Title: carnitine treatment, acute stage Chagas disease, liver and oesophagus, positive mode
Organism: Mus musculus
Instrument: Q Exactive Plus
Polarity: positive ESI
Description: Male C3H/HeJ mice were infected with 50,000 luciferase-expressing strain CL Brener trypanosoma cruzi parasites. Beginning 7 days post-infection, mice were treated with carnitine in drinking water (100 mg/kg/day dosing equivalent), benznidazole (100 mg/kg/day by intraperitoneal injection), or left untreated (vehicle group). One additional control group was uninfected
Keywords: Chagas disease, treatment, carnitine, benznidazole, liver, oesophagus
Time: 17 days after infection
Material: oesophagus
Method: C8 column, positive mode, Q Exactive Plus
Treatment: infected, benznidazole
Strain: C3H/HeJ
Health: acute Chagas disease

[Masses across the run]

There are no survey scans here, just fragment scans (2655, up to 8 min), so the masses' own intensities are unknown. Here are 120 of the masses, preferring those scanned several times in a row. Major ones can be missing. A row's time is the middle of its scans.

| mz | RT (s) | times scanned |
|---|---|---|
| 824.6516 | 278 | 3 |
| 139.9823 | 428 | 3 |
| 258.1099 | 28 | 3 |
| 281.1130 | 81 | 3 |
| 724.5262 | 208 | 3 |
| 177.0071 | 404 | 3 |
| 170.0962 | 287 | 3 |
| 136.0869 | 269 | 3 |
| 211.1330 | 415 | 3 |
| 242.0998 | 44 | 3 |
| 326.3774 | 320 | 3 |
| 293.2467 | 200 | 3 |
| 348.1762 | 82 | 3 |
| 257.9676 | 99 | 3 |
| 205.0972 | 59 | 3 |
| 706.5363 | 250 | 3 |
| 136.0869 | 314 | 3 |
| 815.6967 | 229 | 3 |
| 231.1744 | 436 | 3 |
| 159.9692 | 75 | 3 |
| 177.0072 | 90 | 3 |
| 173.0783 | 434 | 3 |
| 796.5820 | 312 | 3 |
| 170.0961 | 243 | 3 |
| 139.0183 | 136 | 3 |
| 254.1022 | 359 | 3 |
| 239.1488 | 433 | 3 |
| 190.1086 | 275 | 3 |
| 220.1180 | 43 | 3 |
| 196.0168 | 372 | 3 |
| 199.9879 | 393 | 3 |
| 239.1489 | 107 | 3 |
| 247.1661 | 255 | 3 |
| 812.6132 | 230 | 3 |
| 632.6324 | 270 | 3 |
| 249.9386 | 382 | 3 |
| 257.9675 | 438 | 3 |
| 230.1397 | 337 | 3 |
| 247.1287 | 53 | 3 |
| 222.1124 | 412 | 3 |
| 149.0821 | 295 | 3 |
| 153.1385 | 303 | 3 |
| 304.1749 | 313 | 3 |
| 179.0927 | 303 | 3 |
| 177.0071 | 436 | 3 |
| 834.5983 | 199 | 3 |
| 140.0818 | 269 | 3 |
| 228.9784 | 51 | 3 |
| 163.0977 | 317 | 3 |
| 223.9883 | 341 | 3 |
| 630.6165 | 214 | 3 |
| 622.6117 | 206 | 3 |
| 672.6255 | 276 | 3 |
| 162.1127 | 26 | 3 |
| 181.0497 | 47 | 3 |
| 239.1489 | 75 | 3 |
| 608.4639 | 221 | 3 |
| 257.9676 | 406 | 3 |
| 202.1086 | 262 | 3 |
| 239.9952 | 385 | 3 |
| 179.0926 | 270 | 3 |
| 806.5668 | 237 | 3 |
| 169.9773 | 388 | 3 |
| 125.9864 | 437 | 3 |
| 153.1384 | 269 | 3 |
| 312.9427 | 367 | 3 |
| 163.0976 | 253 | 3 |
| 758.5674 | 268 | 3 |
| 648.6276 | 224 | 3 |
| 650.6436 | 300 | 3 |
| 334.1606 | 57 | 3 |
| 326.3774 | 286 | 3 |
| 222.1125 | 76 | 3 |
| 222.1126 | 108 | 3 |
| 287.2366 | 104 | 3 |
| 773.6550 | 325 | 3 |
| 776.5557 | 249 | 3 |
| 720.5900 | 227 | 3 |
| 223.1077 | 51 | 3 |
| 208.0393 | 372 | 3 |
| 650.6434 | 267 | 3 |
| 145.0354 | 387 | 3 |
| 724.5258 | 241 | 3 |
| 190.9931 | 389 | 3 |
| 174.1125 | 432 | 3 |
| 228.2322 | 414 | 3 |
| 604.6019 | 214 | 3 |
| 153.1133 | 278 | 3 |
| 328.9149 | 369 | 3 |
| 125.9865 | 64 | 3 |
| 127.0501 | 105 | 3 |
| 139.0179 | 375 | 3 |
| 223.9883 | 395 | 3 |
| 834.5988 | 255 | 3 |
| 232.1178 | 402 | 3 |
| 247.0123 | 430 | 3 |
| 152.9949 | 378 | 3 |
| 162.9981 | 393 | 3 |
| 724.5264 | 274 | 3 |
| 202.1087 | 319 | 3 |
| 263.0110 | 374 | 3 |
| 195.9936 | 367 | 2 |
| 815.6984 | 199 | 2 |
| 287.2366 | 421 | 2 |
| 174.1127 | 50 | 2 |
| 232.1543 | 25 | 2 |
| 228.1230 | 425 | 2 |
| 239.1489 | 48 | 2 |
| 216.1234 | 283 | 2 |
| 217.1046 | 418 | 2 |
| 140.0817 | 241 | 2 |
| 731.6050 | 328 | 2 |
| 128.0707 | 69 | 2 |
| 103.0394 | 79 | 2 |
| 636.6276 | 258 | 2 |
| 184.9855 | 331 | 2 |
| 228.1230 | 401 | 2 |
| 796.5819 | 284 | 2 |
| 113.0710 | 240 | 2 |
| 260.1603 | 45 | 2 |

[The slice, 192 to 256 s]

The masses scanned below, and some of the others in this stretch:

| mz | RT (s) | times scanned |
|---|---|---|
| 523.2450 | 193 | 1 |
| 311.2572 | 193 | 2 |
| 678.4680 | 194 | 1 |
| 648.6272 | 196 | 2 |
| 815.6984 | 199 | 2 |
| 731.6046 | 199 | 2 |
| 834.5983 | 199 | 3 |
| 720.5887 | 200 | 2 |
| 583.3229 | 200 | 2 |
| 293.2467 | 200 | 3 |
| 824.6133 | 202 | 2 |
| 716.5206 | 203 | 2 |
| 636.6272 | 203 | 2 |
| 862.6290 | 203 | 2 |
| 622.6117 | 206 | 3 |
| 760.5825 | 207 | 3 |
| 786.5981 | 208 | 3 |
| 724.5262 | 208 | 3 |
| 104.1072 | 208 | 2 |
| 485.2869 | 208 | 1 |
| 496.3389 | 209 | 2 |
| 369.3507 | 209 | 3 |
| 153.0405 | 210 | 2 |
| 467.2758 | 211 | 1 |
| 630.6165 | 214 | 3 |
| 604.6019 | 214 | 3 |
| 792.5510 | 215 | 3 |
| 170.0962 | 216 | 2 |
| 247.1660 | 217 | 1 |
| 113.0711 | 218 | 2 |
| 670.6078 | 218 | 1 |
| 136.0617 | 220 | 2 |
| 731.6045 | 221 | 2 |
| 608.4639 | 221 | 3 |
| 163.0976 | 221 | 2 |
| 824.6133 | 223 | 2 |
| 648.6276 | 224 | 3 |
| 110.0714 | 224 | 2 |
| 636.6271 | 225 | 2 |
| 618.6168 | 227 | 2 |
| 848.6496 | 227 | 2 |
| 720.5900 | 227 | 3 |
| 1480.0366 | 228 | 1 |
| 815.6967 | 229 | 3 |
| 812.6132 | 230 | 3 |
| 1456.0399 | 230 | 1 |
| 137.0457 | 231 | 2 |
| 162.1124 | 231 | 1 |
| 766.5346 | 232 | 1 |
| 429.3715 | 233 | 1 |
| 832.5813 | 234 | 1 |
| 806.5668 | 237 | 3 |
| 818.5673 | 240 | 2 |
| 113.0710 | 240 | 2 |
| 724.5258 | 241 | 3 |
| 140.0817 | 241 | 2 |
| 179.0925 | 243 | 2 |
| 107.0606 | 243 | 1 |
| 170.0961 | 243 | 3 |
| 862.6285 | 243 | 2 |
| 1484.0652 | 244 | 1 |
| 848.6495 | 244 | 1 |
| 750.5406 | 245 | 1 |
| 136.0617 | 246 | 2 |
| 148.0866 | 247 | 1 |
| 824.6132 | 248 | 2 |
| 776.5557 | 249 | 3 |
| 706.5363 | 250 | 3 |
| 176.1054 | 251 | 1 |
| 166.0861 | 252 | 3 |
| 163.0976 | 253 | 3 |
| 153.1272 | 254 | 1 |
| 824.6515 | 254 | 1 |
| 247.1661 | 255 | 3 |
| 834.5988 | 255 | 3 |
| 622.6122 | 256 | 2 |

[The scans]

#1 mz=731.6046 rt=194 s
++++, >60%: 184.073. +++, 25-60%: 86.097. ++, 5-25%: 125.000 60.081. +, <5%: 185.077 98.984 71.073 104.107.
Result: Fragments are those of a sphingomyelin. Mass fits SM 36:1;O2, C41H83N2O6P, as [M+H]+. Only the total of carbons and double bonds is known.
Annotated peaks:
  184.073 = C5H15NO4P+
  125.000 = C2H6O4P+
  86.097 = C5H12N+
  60.081 = C3H10N+

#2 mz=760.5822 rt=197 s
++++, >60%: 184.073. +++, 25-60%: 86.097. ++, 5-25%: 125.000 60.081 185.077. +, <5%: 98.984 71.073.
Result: Fragments are those of a phosphatidylcholine. Mass fits PC 34:1, C42H82NO8P, as [M+H]+.
Annotated peaks:
  184.073 = C5H15NO4P+
  125.000 = C2H6O4P+
  86.097 = C5H12N+
  60.081 = C3H10N+

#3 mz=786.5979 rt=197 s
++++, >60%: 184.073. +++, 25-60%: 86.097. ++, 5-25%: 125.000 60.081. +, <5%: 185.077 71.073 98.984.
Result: PC 36:2, C44H84NO8P, [M+H]+; phosphatidylcholine by its class-specific fragments. Sum composition; the individual chains are not resolved.
Annotated peaks:
  184.073 = C5H15NO4P+
  125.000 = C2H6O4P+
  86.097 = C5H12N+
  60.081 = C3H10N+

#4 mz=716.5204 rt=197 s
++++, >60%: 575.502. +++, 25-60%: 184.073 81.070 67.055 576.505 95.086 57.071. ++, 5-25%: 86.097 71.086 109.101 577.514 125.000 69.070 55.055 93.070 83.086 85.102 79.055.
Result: The ion is C39H75NO8P+. Confidence 1.00. Likely class: Glycerophospholipids.
Annotated peaks:
  575.502 = C37H67O4+
  184.073 = C5H15NO4P+
  125.000 = C2H6O4P+
  109.101 = C8H13+
  95.086 = C7H11+
  93.070 = C7H9+
  86.097 = C5H12N+
  85.102 = C6H13+
  83.086 = C6H11+
  81.070 = C6H9+
  79.055 = C6H7+
  71.086 = C5H11+
  69.070 = C5H9+
  67.055 = C5H7+
  57.071 = C4H9+
  55.055 = C4H7+

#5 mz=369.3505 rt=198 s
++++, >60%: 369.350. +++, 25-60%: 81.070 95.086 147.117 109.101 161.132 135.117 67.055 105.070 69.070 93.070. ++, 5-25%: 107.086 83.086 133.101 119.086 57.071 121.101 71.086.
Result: The ion is C27H45+. Confidence 1.00.
Annotated peaks:
  369.350 = C27H45+ precursor
  161.132 = C12H17+
  147.117 = C11H15+
  135.117 = C10H15+
  133.101 = C10H13+
  121.101 = C9H13+
  119.086 = C9H11+
  109.101 = C8H13+
  107.086 = C8H11+
  105.070 = C8H9+
  95.086 = C7H11+
  93.070 = C7H9+
  83.086 = C6H11+
  81.070 = C6H9+
  71.086 = C5H11+
  69.070 = C5H9+
  67.055 = C5H7+
  57.071 = C4H9+

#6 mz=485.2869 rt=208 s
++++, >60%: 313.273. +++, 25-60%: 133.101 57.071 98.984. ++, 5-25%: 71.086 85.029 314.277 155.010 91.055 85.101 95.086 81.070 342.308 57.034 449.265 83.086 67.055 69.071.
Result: Tentatively the lipid LPG 16:0 (C22H45O9P, [M+H]+). Confidence 0.64.
Annotated peaks:
  449.265 = C22H42O7P+
  313.273 = C19H37O3+
  155.010 = C3H8O5P+
  133.101 = C10H13+
  98.984 = H4O4P+
  95.086 = C7H11+
  91.055 = C7H7+
  85.101 = C6H13+
  85.029 = C4H5O2+
  83.086 = C6H11+
  81.070 = C6H9+
  71.086 = C5H11+
  69.071 = C5H9+
  67.055 = C5H7+
  57.071 = C4H9+
  57.034 = C3H5O+

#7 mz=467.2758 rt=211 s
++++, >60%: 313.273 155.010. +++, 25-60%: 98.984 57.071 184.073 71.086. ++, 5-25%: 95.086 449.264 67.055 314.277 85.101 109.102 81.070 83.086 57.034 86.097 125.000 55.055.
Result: Appears at about the same time as scan 6, and together they fit one molecule, C22H45O9P, as [M+H]+ there and [M+H-H2O]+ here. From this scan alone: Low-mass fragments fit 109.102 C8H13+, 95.086 C7H11+, 86.097 C5H12N+, 85.101 C6H13+, 83.086 C6H11+, 81.070 C6H9+, 71.086 C5H11+, 67.055 C5H7+, 57.071 C4H9+, 57.034 C3H5O+, 55.055 C4H7+.

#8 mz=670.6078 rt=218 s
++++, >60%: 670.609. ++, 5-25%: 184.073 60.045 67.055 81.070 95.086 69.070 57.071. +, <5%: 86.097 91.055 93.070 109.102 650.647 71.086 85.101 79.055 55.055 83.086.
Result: Low-mass fragments fit 109.102 C8H13+, 95.086 C7H11+, 93.070 C7H9+, 91.055 C7H7+, 86.097 C5H12N+, 85.101 C6H13+, 83.086 C6H11+, 81.070 C6H9+, 79.055 C6H7+, 71.086 C5H11+, 69.070 C5H9+, 67.055 C5H7+, 60.045 C2H6NO+, 57.071 C4H9+, 55.055 C4H7+.

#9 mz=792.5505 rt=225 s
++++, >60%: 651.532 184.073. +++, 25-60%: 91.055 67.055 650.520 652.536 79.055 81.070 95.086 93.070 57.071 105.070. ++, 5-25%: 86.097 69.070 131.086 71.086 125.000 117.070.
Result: Tentative composition C45H79NO8P+. Confidence 0.88.
Annotated peaks:
  184.073 = C5H15NO4P+
  131.086 = C10H11+
  125.000 = C2H6O4P+
  117.070 = C9H9+
  105.070 = C8H9+
  95.086 = C7H11+
  93.070 = C7H9+
  91.055 = C7H7+
  86.097 = C5H12N+
  81.070 = C6H9+
  79.055 = C6H7+
  71.086 = C5H11+
  69.070 = C5H9+
  67.055 = C5H7+
  57.071 = C4H9+

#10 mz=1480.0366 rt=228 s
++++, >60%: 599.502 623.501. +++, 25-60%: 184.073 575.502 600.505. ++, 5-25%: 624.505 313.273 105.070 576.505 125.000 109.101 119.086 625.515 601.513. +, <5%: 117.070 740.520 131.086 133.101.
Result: The ion is C82H149N2O16P2+. This ion alone may not settle the call. Some main peaks are unassigned, so the spectrum may be mixed.

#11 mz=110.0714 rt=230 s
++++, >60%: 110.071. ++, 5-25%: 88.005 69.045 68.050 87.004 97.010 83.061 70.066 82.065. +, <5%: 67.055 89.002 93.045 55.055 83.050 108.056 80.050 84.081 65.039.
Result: The ion is C5H8N3+.

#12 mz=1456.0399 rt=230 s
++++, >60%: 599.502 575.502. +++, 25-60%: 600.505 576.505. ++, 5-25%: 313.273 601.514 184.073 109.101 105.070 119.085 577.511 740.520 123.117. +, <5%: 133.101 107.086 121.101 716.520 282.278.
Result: The ion is C80H149N2O16P2+. This ion alone may not settle the call. Some main peaks are unassigned, so the spectrum may be mixed.

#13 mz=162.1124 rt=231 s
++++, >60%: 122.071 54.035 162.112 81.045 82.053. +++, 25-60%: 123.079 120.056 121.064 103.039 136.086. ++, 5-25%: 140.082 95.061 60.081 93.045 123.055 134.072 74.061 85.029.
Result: Tentative composition C7H16NO3+. Some main peaks are unassigned, so the spectrum may be mixed.

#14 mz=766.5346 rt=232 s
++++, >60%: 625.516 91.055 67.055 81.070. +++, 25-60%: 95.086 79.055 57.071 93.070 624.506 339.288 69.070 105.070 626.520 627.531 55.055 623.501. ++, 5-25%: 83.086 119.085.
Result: The ion is C43H77NO8P+. Confidence 0.99. Likely class: Glycerophospholipids.
Annotated peaks:
  623.501 = C34H72O7P+
  339.288 = C21H39O3+
  119.085 = C9H11+
  105.070 = C8H9+
  95.086 = C7H11+
  93.070 = C7H9+
  91.055 = C7H7+
  83.086 = C6H11+
  81.070 = C6H9+
  79.055 = C6H7+
  69.070 = C5H9+
  67.055 = C5H7+
  57.071 = C4H9+
  55.055 = C4H7+

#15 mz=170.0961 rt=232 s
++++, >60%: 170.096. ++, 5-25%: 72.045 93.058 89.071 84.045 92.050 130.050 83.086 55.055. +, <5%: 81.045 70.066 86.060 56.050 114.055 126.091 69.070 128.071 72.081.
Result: The ion is C12H12N+.

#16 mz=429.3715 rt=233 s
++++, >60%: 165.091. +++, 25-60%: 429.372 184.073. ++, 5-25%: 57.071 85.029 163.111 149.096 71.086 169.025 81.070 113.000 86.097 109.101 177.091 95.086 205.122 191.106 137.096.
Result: Low-mass fragments fit 109.101 C8H13+, 95.086 C7H11+, 86.097 C5H12N+, 85.029 C4H5O2+, 81.070 C6H9+, 71.086 C5H11+, 57.071 C4H9+.

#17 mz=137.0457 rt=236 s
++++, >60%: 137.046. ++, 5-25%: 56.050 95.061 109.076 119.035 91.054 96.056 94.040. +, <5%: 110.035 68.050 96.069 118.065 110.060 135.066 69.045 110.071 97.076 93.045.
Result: C5H5N4O+; most likely C5H4N4O as [M+H]+. No structure assigned.

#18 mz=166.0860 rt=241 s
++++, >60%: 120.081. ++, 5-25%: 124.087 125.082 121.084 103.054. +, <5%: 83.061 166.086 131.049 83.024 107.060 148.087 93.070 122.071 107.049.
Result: Likely Phenylalanine, NC(Cc1ccccc1)C(=O)O (C9H11NO2, [M+H]+). Confidence 0.89. Likely class: Carboxylic acids and derivatives.
Structure candidates for C9H11NO2 [M+H]+, most likely first:
  Phenylalanine, NC(Cc1ccccc1)C(=O)O 89%
  not listed 11%
Annotated peaks:
  166.086 = C9H12NO2+ precursor
  120.081 = C8H10N+ phenylalanine immonium
  103.054 = C8H7+

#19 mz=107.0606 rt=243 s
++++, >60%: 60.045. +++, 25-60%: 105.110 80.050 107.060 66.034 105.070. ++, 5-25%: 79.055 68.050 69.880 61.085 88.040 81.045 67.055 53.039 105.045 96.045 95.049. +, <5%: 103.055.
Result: Tentative composition C6H7N2+. Possibly formed in the source. Some main peaks are unassigned, so the spectrum may be mixed.

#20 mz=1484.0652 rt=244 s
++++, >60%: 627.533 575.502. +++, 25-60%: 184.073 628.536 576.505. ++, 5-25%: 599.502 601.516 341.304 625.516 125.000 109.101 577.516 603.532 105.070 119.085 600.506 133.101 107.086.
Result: The ion is C82H153N2O16P2+. This ion alone may not settle the call. Some main peaks are unassigned, so the spectrum may be mixed.

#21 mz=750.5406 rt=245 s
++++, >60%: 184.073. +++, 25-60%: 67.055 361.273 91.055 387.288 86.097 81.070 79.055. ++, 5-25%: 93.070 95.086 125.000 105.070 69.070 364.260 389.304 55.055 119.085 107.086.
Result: Tentative composition C43H77NO7P+. A better scan would help confirm this. Confidence 0.87.
Annotated peaks:
  389.304 = C25H41O3+
  387.288 = C25H39O3+
  364.260 = C18H39NO4P+
  361.273 = C23H37O3+
  184.073 = C5H15NO4P+
  125.000 = C2H6O4P+
  119.085 = C9H11+
  107.086 = C8H11+
  105.070 = C8H9+
  95.086 = C7H11+
  93.070 = C7H9+
  91.055 = C7H7+
  86.097 = C5H12N+
  81.070 = C6H9+
  79.055 = C6H7+
  69.070 = C5H9+
  67.055 = C5H7+
  55.055 = C4H7+

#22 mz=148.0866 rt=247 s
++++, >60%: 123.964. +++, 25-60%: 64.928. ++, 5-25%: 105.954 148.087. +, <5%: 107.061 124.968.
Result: Tentative composition C8H10N3+. This spectrum alone may not be enough to confirm it. Some main peaks are unassigned, so the spectrum may be mixed.

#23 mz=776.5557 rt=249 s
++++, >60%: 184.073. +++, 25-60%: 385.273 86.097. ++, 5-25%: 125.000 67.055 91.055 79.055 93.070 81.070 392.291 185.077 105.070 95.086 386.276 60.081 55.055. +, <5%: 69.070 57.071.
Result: Tentative composition C45H79NO7P+. Confidence 0.85.
Annotated peaks:
  392.291 = C20H43NO4P+
  184.073 = C5H15NO4P+
  125.000 = C2H6O4P+
  105.070 = C8H9+
  95.086 = C7H11+
  93.070 = C7H9+
  91.055 = C7H7+
  86.097 = C5H12N+
  81.070 = C6H9+
  79.055 = C6H7+
  69.070 = C5H9+
  67.055 = C5H7+
  60.081 = C3H10N+
  57.071 = C4H9+
  55.055 = C4H7+

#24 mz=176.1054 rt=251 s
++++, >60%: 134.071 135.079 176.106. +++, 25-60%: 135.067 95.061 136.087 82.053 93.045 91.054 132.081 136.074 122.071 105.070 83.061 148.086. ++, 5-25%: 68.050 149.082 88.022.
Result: Low-mass fragments fit 136.087 C7H10N3+, 134.071 C7H8N3+, 132.081 C9H10N+, 122.071 C6H8N3+, 105.070 C8H9+, 91.054 C7H7+, 68.050 C4H6N+.

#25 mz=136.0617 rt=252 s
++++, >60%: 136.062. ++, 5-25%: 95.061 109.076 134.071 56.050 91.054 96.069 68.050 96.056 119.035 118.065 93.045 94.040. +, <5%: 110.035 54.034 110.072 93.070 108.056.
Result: The ion is C5H6N5+.

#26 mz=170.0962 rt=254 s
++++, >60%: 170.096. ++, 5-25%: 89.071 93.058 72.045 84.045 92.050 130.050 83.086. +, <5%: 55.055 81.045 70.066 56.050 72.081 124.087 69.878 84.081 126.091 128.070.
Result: The ion is C12H12N+.

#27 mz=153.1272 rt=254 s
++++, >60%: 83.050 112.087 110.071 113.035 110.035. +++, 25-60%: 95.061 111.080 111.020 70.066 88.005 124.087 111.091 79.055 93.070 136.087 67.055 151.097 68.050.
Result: Losses from the precursor: C3H6 to 111.080. Low-mass fragments fit 124.087 C6H10N3+, 111.091 C6H11N2+, 110.071 C5H8N3+, 95.061 C5H7N2+, 93.070 C7H9+, 83.050 C5H7O+, 79.055 C6H7+, 67.055 C5H7+.

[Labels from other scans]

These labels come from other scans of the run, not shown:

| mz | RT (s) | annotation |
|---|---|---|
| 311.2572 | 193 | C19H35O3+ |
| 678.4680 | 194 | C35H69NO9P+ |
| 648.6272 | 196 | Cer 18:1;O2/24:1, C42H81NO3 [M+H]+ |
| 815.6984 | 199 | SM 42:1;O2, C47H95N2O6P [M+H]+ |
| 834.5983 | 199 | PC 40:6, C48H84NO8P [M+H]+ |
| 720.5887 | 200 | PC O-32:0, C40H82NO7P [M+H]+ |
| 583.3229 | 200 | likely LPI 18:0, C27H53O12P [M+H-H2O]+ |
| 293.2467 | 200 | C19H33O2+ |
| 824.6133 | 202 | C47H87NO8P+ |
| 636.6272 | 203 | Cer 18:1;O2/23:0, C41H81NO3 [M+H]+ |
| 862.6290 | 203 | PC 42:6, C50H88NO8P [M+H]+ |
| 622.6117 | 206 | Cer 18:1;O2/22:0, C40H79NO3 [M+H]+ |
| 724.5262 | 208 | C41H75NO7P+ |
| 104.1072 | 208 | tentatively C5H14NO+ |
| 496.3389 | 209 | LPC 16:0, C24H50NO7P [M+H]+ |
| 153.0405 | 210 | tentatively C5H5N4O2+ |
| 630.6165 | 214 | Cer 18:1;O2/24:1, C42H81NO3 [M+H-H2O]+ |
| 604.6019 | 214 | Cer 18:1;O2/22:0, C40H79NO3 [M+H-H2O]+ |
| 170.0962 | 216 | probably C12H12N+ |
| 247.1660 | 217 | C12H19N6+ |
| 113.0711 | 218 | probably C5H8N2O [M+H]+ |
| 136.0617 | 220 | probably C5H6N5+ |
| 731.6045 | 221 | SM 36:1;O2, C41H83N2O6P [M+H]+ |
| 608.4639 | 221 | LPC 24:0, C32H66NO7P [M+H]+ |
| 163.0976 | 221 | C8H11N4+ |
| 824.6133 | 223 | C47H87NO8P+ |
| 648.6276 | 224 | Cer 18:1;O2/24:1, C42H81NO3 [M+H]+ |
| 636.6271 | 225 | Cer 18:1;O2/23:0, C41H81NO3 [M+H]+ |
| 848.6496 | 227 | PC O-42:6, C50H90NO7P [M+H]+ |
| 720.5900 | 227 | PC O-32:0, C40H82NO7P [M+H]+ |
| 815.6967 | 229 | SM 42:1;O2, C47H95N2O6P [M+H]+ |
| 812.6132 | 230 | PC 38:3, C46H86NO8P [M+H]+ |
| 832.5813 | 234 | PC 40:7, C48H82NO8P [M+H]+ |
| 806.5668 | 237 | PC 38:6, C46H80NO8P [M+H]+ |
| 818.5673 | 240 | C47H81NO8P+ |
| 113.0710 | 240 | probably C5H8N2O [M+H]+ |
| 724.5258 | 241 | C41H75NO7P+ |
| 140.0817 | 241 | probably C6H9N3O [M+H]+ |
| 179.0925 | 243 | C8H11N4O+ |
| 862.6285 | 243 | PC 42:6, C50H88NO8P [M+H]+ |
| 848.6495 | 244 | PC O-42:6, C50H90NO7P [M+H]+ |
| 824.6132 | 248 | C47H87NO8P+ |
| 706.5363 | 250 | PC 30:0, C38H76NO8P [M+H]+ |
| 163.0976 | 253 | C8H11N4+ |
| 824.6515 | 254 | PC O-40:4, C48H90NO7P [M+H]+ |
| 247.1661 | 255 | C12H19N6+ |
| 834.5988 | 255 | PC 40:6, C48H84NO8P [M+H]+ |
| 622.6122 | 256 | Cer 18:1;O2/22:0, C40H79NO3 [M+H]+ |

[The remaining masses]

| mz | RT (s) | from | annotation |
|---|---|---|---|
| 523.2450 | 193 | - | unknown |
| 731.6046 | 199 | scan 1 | SM 36:1;O2, C41H83N2O6P [M+H]+ |
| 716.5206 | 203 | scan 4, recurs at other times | C39H75NO8P+ (perhaps background, or a peak's tail) |
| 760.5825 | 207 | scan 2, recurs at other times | PC 34:1, C42H82NO8P [M+H]+ (perhaps background, or a peak's tail) |
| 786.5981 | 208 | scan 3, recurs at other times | PC 36:2, C44H84NO8P [M+H]+ (perhaps background, or a peak's tail) |
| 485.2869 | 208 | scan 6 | tentatively LPG 16:0, C22H45O9P [M+H]+ |
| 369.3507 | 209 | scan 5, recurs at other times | C27H45+ (perhaps background, or a peak's tail) |
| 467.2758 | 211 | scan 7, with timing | probably [M+H-H2O]+ of the molecule that gives 485.2869 (tentatively LPG 16:0) |
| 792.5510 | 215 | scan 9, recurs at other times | tentatively C45H79NO8P+ (perhaps background, or a peak's tail) |
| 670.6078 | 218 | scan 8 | unknown |
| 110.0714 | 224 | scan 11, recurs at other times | probably C5H8N3+ (perhaps background, or a peak's tail) |
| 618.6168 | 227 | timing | probably [M+H-H2O]+ of the molecule that gives 636.6271 (Cer 18:1;O2/23:0) |
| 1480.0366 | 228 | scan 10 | probably C82H149N2O16P2+ (the spectrum may be mixed) |
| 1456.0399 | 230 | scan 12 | probably C80H149N2O16P2+ (the spectrum may be mixed) |
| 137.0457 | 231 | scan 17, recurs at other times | probably C5H4N4O [M+H]+ (perhaps background, or a peak's tail) |
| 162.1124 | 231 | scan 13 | tentatively C7H16NO3+ (the spectrum may be mixed) |
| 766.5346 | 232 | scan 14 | C43H77NO8P+ |
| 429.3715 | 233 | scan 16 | unknown |
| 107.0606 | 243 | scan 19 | tentatively C6H7N2+ (the spectrum may be mixed) |
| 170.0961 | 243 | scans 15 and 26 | probably C12H12N+ |
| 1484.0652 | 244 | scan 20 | probably C82H153N2O16P2+ (the spectrum may be mixed) |
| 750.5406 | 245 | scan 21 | tentatively C43H77NO7P+ |
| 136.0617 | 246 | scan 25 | probably C5H6N5+ |
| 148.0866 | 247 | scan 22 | tentatively C8H10N3+ (the spectrum may be mixed) |
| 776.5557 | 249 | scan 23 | tentatively C45H79NO7P+ |
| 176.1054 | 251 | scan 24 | unknown |
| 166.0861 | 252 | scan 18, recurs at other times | likely Phenylalanine, C9H11NO2 [M+H]+ (perhaps background, or a peak's tail) |
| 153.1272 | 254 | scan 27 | unknown |

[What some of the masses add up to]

- At 208 s, 2 masses probably come from one molecule, tentatively LPG 16:0 (C22H45O9P): 485.2869 [M+H]+ and 467.2758 [M+H-H2O]+.
- At 225 s, 2 masses probably come from one molecule, Cer 18:1;O2/23:0 (C41H81NO3): 636.6271 [M+H]+ and 618.6168 [M+H-H2O]+.